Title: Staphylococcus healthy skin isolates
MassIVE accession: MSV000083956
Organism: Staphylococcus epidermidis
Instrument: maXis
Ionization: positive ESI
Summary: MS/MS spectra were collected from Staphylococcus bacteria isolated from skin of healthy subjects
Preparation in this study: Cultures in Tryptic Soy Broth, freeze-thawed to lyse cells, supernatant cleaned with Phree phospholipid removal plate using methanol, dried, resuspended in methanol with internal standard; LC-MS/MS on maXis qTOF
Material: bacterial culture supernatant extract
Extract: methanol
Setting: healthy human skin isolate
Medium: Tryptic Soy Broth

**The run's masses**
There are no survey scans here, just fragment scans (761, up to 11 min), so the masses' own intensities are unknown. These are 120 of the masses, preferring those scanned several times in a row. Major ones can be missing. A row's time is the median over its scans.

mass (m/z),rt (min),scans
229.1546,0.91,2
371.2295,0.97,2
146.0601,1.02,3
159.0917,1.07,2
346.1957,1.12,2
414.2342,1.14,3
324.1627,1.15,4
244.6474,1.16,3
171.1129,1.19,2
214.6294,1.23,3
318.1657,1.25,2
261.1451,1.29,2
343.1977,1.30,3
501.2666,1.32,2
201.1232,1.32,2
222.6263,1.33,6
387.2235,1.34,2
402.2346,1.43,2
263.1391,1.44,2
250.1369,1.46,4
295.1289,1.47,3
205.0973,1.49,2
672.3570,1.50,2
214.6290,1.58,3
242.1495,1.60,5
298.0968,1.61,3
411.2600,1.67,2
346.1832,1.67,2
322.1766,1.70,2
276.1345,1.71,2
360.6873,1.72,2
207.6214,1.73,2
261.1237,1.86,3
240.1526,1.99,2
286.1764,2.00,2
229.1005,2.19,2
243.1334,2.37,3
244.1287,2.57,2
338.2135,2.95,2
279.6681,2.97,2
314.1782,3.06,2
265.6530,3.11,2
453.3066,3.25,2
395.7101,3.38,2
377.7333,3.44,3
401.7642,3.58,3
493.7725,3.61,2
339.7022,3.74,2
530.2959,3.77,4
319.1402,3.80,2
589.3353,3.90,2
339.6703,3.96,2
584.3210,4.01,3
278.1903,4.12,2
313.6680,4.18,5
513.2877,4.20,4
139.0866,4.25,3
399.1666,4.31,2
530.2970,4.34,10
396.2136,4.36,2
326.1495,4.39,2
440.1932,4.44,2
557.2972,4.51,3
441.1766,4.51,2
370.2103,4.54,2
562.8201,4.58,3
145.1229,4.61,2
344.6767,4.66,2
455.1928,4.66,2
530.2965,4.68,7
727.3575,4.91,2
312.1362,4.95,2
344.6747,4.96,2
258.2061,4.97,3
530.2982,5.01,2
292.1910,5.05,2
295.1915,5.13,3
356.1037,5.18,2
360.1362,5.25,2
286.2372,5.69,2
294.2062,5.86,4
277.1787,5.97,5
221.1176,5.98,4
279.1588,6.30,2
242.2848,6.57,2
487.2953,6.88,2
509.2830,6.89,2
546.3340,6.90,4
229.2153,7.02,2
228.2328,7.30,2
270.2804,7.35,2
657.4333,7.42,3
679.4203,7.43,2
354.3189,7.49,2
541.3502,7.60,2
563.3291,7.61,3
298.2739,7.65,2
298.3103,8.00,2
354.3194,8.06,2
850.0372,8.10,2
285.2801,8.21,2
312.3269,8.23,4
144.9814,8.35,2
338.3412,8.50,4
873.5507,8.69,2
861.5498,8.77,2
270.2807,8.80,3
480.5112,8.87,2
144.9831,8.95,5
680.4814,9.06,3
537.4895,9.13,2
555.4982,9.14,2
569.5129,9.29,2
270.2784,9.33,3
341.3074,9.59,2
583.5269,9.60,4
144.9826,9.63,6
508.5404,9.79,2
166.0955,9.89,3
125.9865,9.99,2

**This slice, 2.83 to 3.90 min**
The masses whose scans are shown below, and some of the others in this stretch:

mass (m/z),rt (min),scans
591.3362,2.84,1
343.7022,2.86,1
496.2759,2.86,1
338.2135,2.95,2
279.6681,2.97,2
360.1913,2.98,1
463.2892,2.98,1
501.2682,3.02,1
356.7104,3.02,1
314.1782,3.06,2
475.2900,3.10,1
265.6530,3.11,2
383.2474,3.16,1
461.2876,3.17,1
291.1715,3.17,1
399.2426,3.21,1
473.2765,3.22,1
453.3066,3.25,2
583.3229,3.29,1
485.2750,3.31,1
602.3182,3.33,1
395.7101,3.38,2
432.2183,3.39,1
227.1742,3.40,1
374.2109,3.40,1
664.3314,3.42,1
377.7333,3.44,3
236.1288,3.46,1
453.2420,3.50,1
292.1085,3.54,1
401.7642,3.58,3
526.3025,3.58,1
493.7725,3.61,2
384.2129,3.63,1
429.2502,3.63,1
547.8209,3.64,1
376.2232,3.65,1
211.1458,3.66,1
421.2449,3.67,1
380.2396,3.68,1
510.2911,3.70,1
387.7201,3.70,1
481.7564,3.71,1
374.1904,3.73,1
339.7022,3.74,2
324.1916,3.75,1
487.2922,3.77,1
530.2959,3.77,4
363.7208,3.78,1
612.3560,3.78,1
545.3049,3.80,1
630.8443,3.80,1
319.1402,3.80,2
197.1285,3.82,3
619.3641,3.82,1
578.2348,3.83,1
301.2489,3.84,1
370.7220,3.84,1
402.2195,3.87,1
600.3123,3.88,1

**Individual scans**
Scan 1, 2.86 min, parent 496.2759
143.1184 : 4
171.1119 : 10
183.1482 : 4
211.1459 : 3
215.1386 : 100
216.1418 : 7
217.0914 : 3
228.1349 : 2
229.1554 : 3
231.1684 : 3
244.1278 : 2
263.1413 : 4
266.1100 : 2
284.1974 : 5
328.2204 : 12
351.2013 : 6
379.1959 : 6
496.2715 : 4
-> Tentative composition C23H38N5O7+. Estimated probability 0.68.
Fragment ions: m/z 171.1119 C8H15N2O2+ | m/z 215.1386 C10H19N2O3+ | m/z 351.2013 C17H27N4O4+ | m/z 379.1959 C18H27N4O5+ | m/z 496.2715 C23H38N5O7+ (precursor)

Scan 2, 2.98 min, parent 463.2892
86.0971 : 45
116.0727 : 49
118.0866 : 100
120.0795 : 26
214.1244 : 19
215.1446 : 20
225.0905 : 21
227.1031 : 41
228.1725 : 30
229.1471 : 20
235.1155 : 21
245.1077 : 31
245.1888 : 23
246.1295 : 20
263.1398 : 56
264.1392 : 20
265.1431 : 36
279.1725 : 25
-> Tentative composition C22H40N4NaO5+. Another ion of the same compound would help confirm this. Estimated probability 0.64.
Fragment ions: m/z 86.0971 C5H12N+ | m/z 118.0866 C5H12NO2+ | m/z 214.1244 C14H16NO+ | m/z 215.1446 C15H19O+ | m/z 229.1471 C13H17N4+ | m/z 235.1155 C9H16N4NaO2+

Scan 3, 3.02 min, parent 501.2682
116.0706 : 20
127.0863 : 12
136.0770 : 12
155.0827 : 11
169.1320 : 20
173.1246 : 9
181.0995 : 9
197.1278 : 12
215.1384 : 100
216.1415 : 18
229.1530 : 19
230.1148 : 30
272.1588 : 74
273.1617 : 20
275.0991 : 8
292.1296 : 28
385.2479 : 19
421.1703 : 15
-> Tentative composition C21H37N6O8+. This scan alone may not settle the call. Estimated probability 0.72.
Fragment ions: m/z 116.0706 C5H10NO2+ | m/z 127.0863 C6H11N2O+ | m/z 136.0770 C8H10NO+ | m/z 155.0827 C7H11N2O2+ | m/z 181.0995 C14H13+ | m/z 197.1278 C10H17N2O2+ | m/z 215.1384 C10H19N2O3+ | m/z 229.1530 C11H21N2O3+ | m/z 385.2479 C18H33N4O5+

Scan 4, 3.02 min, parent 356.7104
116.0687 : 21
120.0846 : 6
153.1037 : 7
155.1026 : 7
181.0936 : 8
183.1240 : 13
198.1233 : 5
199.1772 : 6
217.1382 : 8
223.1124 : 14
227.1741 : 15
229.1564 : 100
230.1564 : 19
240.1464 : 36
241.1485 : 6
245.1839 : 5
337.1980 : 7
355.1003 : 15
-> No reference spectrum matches. No confident formula. Small ions: 153.1037 C8H13N2O+, 116.0687 C5H10NO2+.

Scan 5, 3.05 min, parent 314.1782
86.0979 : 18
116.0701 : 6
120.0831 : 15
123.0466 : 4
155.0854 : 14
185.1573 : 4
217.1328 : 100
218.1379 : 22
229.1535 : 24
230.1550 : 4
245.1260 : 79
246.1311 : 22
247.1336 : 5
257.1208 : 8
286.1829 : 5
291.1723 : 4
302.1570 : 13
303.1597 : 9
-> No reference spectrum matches. Ranked ion formulas (unconfirmed): C12H28NO8+, score 0.09. Small ions: 116.0701 C5H10NO2+, 86.0979 C5H12N+. Commonly read as 86.0979 (leucine or isoleucine immonium), though other structures fit.

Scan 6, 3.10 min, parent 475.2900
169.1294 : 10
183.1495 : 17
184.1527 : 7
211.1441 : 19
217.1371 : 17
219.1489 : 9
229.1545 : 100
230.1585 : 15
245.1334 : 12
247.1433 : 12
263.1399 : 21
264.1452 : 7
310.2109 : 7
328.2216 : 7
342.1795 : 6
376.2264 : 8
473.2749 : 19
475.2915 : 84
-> Tentative composition C25H39N4O5+. Estimated probability 0.58.
Fragment ions: m/z 183.1495 C10H19N2O+ | m/z 211.1441 C11H19N2O2+ | m/z 219.1489 C13H19N2O+ | m/z 229.1545 C11H21N2O3+ | m/z 245.1334 C19H17+ | m/z 247.1433 C14H19N2O2+ | m/z 263.1399 C14H19N2O3+ | m/z 310.2109 C16H28N3O3+ | m/z 328.2216 C16H30N3O4+ | m/z 342.1795 C19H24N3O3+ | m/z 475.2915 C25H39N4O5+ (precursor)

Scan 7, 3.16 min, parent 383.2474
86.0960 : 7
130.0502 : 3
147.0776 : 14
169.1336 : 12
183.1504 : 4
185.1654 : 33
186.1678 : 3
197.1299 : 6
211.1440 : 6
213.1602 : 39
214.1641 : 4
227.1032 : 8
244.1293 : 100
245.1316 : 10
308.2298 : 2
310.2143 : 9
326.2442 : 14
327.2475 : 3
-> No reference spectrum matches. No confident formula. Small ions: 86.0960 C5H12N+.

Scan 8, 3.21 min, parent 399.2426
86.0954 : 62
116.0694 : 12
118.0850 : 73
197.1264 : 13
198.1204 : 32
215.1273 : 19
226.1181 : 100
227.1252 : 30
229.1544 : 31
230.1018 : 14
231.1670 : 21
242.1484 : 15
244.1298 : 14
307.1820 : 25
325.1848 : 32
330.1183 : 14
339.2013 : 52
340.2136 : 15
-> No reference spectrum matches. No confident formula. Small ions: 118.0850 C5H12NO2+, 116.0694 C5H10NO2+, 86.0954 C5H12N+. Commonly read as 86.0954 (leucine or isoleucine immonium), though other structures fit.

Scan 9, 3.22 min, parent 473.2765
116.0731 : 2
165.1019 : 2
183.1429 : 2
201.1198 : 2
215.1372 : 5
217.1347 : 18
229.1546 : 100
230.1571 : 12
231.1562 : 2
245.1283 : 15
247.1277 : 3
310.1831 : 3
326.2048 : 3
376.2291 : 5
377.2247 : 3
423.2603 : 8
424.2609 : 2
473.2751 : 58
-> Ion C25H37N4O5+, likely [M+H]+ of C25H36N4O5; structure open. Estimated probability 0.95.
Possible structures for C25H36N4O5 [M+H]+ (probability): CCC(C)C(NC(=O)C1CCCN1C(=O)C(Cc1ccccc1)NC(=O)C1CCCN1)C(=O)O (in silico) (0.19) | CC(C)CC(NC(=O)C1CCCN1C(=O)C(Cc1ccccc1)NC(=O)C1CCCN1)C(=O)O (in silico) (0.03) | not listed (0.78)
Fragment ions: m/z 215.1372 C10H19N2O3+ | m/z 217.1347 C13H17N2O+ | m/z 229.1546 C11H21N2O3+ | m/z 245.1283 C14H17N2O2+ | m/z 423.2603 C21H35N4O5+ loss of C4H2 | m/z 473.2751 C25H37N4O5+ (precursor)

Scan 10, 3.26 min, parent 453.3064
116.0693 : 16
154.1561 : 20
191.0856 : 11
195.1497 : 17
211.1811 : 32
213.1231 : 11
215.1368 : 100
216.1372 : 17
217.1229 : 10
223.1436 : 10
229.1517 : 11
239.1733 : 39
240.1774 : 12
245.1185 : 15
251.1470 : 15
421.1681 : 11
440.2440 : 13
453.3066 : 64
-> Ion C23H41N4O5+, likely [M+H]+ of C23H40N4O5; structure open. This scan alone may not settle the call. Estimated probability 0.71.
Fragment ions: m/z 116.0693 C5H10NO2+ | m/z 191.0856 C15H11+ | m/z 195.1497 C11H19N2O+ | m/z 211.1811 C12H23N2O+ | m/z 213.1231 C10H17N2O3+ | m/z 215.1368 C10H19N2O3+ | m/z 217.1229 C14H17O2+ | m/z 223.1436 C12H19N2O2+ | m/z 229.1517 C11H21N2O3+ | m/z 245.1185 C15H17O3+ | m/z 453.3066 C23H41N4O5+ (precursor)

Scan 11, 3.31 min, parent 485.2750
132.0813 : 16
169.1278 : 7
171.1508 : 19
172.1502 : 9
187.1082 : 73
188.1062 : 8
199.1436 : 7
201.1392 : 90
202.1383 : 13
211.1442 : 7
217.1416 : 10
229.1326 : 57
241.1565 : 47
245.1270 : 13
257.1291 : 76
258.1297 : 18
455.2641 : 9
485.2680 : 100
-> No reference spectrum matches. No confident formula. Neutral losses: CH2O to 455.2641. Small ions: 171.1508 C9H19N2O+.

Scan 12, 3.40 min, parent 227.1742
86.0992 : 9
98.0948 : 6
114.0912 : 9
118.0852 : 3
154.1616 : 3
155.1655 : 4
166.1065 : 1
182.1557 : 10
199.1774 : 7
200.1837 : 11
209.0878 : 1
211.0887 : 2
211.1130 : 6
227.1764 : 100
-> Ion formula C12H23N2O2+; adduct and structure open. This scan alone may not settle the call.

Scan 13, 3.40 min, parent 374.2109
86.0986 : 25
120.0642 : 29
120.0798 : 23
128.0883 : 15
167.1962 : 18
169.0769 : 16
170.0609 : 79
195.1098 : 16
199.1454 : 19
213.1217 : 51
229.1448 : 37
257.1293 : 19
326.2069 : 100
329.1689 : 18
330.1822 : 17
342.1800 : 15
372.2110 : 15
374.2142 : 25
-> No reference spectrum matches. No confident formula. Neutral losses: CH4S to 326.2069. Small ions: 120.0642 C4H10NO3+.

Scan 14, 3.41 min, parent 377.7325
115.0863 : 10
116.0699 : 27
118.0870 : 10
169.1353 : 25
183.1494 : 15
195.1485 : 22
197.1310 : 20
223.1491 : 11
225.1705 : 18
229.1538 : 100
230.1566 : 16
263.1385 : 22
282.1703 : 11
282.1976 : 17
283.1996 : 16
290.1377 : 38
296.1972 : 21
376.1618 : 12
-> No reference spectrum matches. No confident formula. Small ions: 169.1353 C9H17N2O+, 118.0870 C5H12NO2+, 116.0699 C5H10NO2+, 115.0863 C5H11N2O+.

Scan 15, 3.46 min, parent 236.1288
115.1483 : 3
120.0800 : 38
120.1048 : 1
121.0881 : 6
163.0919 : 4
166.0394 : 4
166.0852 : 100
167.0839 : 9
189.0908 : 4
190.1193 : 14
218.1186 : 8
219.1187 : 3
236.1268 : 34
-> C13H17NO3, [M+H]+: Phe-C4:0 or an isomer (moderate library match). CCCC(=O)NC(Cc1ccccc1)C(=O)O.
Fragment ions: m/z 120.0800 C8H10N+ | m/z 166.0852 C9H12NO2+ loss of C4H6O | m/z 236.1268 C13H18NO3+ (precursor)

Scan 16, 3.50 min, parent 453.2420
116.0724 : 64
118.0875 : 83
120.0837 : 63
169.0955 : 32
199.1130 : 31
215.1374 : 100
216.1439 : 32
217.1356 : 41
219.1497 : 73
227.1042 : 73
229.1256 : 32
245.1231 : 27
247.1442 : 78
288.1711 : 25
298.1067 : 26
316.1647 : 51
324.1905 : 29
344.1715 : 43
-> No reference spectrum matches. No confident formula. Small ions: 118.0875 C5H12NO2+.

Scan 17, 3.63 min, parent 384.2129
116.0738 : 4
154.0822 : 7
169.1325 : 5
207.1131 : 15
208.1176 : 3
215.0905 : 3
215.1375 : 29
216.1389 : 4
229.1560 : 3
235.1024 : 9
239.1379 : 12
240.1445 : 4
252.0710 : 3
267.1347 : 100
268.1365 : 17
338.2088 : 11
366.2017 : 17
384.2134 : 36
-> Ion C18H30N3O6+, likely [M+H]+ of C18H29N3O6; structure open. Estimated probability 0.93.
Fragment ions: m/z 154.0822 C3H12N3O4+ | m/z 169.1325 C9H17N2O+ | m/z 207.1131 C11H15N2O2+ | m/z 215.1375 C10H19N2O3+ | m/z 239.1379 C12H19N2O3+ | m/z 267.1347 C13H19N2O4+ | m/z 338.2088 C17H28N3O4+ loss of CH2O2 | m/z 366.2017 C18H28N3O5+ loss of H2O | m/z 384.2134 C18H30N3O6+ (precursor)

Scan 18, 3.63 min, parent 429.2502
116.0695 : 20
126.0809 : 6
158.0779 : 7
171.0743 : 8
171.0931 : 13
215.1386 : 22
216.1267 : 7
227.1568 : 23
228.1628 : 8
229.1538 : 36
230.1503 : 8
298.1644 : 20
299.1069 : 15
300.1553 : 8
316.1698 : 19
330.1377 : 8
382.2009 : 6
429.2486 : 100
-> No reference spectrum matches. No confident formula. Small ions: 116.0695 C5H10NO2+.

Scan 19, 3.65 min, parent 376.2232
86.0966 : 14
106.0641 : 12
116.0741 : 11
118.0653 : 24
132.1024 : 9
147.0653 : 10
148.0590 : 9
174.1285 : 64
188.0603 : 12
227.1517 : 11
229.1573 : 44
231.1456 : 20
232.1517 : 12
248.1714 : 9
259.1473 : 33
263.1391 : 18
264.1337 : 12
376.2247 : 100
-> Tentative composition C20H30N3O4+. This scan alone may not settle the call. Estimated probability 0.86.
Fragment ions: m/z 86.0966 C5H12N+ | m/z 106.0641 C7H8N+ | m/z 118.0653 C8H8N+ | m/z 132.1024 C6H14NO2+ | m/z 147.0653 C6H11O4+ | m/z 148.0590 C5H10NO4+ | m/z 174.1285 C12H16N+ | m/z 229.1573 C16H21O+ | m/z 232.1517 C11H22NO4+ | m/z 263.1391 C14H19N2O3+ | m/z 264.1337 C13H18N3O3+ | m/z 376.2247 C20H30N3O4+ (precursor)

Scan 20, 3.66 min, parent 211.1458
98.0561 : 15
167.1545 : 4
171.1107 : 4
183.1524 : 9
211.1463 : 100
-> Ion formula C11H19N2O2+; adduct and structure open. This scan alone may not settle the call.

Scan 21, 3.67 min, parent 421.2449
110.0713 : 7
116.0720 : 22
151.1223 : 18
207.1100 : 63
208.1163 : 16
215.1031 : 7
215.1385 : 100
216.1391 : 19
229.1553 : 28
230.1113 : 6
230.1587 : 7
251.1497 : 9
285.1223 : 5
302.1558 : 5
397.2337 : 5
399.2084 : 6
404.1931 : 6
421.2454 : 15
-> Ion C21H33N4O5+, likely [M+H]+ of C21H32N4O5; structure open. This scan alone may not settle the call. Estimated probability 0.75.
Fragment ions: m/z 110.0713 C5H8N3+ | m/z 116.0720 C5H10NO2+ | m/z 151.1223 C9H15N2+ | m/z 215.1031 C9H15N2O4+ | m/z 215.1385 C10H19N2O3+ | m/z 229.1553 C11H21N2O3+ | m/z 230.1113 C9H16N3O4+ | m/z 251.1497 C12H19N4O2+ | m/z 285.1223 C11H17N4O5+ | m/z 421.2454 C21H33N4O5+ (precursor)

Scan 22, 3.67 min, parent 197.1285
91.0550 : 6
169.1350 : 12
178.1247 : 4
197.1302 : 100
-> Tentative composition C10H17N2O2+. Estimated probability 0.51.
Fragment ions: m/z 91.0550 C7H7+ | m/z 169.1350 C9H17N2O+ loss of CO | m/z 197.1302 C10H17N2O2+ (precursor)

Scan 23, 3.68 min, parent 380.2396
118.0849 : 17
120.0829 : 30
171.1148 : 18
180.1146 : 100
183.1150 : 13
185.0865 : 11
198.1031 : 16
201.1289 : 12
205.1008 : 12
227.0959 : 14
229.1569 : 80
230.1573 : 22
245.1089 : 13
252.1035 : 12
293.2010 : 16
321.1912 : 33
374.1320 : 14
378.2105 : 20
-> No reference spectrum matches. No confident formula. Small ions: 118.0849 C5H12NO2+.

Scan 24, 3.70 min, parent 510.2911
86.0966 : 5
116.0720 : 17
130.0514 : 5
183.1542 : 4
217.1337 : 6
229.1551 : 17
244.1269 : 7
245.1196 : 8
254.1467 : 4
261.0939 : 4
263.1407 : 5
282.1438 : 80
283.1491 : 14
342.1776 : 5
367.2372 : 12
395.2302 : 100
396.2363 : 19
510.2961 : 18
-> Tentative composition C24H40N5O7+. Estimated probability 0.60.
Fragment ions: m/z 86.0966 C5H12N+ | m/z 116.0720 C5H10NO2+ | m/z 130.0514 C5H8NO3+ | m/z 217.1337 C13H17N2O+ | m/z 229.1551 C11H21N2O3+ | m/z 261.0939 C11H17O7+ | m/z 282.1438 C13H20N3O4+ | m/z 342.1776 C14H24N5O5+ | m/z 395.2302 C19H31N4O5+ | m/z 510.2961 C24H40N5O7+ (precursor)

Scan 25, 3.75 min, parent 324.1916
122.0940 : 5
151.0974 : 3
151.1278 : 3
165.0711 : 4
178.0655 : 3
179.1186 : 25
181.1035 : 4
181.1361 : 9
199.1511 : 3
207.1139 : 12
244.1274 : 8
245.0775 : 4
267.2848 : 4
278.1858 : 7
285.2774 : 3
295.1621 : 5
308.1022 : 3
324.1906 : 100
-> Tentative composition C16H26N3O4+. This scan alone may not settle the call. Estimated probability 0.72.
Fragment ions: m/z 122.0940 C3H12N3O2+ | m/z 151.0974 C6H15O4+ | m/z 165.0711 C13H9+ | m/z 178.0655 C13H8N+ | m/z 179.1186 C10H15N2O+ | m/z 207.1139 C11H15N2O2+ | m/z 244.1274 C10H18N3O4+ loss of C6H8 | m/z 278.1858 C15H24N3O2+ loss of CH2O2 | m/z 295.1621 C15H23N2O4+ loss of CH3N | m/z 324.1906 C16H26N3O4+ (precursor)

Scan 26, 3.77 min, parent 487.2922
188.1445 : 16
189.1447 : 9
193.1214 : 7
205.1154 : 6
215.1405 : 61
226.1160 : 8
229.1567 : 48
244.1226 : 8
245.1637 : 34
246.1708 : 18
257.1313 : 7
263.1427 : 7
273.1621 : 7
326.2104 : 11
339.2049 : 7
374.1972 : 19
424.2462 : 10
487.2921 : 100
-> Ion C26H39N4O5+, likely [M+H]+ of C26H38N4O5; structure open. This scan alone may not settle the call. Estimated probability 0.72.
Fragment ions: m/z 188.1445 C13H18N+ | m/z 193.1214 C12H17O2+ | m/z 226.1160 C10H16N3O3+ | m/z 245.1637 C15H21N2O+ | m/z 246.1708 C12H24NO4+ | m/z 257.1313 C20H17+ | m/z 263.1427 C19H19O+ | m/z 273.1621 C16H21N2O2+ | m/z 374.1972 C21H28NO5+ | m/z 487.2921 C26H39N4O5+ (precursor)

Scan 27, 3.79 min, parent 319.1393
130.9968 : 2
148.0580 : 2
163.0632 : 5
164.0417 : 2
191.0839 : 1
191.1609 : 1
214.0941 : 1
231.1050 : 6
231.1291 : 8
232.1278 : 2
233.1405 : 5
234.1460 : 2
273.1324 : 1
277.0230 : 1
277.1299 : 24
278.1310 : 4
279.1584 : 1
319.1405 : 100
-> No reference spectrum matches. No confident formula. Neutral losses: C2H2O to 277.1299, C3H2O3 to 233.1405.

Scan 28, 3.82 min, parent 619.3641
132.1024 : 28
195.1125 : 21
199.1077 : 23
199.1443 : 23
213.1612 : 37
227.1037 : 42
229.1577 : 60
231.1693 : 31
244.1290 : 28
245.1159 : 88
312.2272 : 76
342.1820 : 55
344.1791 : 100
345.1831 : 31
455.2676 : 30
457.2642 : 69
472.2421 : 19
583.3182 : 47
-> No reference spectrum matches. No confident formula.

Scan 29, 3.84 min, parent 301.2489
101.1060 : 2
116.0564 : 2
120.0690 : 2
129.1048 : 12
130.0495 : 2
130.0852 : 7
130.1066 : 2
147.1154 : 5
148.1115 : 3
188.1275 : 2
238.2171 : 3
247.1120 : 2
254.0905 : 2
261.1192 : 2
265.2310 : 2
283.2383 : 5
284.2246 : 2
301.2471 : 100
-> Ion C16H33N2O3+, likely [M+H]+ of C16H32N2O3; structure open. Estimated probability 0.80.
Fragment ions: m/z 101.1060 C5H13N2+ | m/z 130.0495 C5H8NO3+ | m/z 130.0852 C6H12NO2+ | m/z 147.1154 C11H15+ | m/z 148.1115 C10H14N+ | m/z 188.1275 C9H18NO3+ | m/z 238.2171 C15H28NO+ loss of CH5NO2 | m/z 283.2383 C16H31N2O2+ loss of H2O | m/z 284.2246 C16H30NO3+ loss of NH3

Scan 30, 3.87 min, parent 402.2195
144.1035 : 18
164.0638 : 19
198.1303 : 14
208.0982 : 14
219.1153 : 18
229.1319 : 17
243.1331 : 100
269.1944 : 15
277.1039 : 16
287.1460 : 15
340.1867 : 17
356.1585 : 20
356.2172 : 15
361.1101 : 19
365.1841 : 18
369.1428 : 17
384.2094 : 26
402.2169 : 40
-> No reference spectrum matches. No confident formula. Neutral losses: H2O to 384.2094, CH2O2 to 356.2172. Small ions: 144.1035 C7H14NO2+.

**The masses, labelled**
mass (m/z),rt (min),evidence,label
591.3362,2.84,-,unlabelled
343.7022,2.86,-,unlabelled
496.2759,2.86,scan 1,tentatively C23H38N5O7+
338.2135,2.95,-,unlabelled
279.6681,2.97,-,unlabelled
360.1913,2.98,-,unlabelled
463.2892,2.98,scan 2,tentatively C22H40N4NaO5+
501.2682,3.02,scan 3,tentatively C21H37N6O8+
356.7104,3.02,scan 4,unlabelled
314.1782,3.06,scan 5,unlabelled
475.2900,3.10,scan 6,tentatively C25H39N4O5+
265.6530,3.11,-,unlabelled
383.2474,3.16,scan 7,unlabelled
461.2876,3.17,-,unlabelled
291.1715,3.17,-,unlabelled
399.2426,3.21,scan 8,unlabelled
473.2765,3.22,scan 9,probably C25H36N4O5 [M+H]+
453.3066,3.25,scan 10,probably C23H40N4O5 [M+H]+
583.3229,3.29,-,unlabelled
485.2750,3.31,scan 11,unlabelled
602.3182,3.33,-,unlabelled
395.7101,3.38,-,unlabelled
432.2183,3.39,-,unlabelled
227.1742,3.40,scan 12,probably C12H23N2O2+
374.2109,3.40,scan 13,unlabelled
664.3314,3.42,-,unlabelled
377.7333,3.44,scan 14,unlabelled
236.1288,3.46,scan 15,"tentatively Phe-C4:0 or an isomer, C13H17NO3 [M+H]+"
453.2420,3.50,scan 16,unlabelled
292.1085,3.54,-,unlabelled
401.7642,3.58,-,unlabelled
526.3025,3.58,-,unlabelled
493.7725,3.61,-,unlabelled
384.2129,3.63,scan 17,probably C18H29N3O6 [M+H]+
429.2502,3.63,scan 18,unlabelled
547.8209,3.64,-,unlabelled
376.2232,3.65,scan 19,tentatively C20H30N3O4+
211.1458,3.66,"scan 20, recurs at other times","probably C11H19N2O2+ (perhaps background, or a peak's tail)"
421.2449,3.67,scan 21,probably C21H32N4O5 [M+H]+
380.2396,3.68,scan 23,unlabelled
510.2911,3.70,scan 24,tentatively C24H40N5O7+
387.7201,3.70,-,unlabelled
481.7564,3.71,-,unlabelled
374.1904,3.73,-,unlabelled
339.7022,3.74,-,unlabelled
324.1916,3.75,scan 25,tentatively C16H26N3O4+
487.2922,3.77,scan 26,probably C26H38N4O5 [M+H]+
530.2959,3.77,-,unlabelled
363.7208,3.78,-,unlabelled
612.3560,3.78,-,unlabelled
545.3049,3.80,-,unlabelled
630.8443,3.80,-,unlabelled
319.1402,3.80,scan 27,unlabelled
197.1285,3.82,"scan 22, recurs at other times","tentatively C10H17N2O2+ (perhaps background, or a peak's tail)"
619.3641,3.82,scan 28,unlabelled
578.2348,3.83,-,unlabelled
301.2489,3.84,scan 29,probably C16H32N2O3 [M+H]+
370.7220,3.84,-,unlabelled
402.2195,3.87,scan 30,unlabelled
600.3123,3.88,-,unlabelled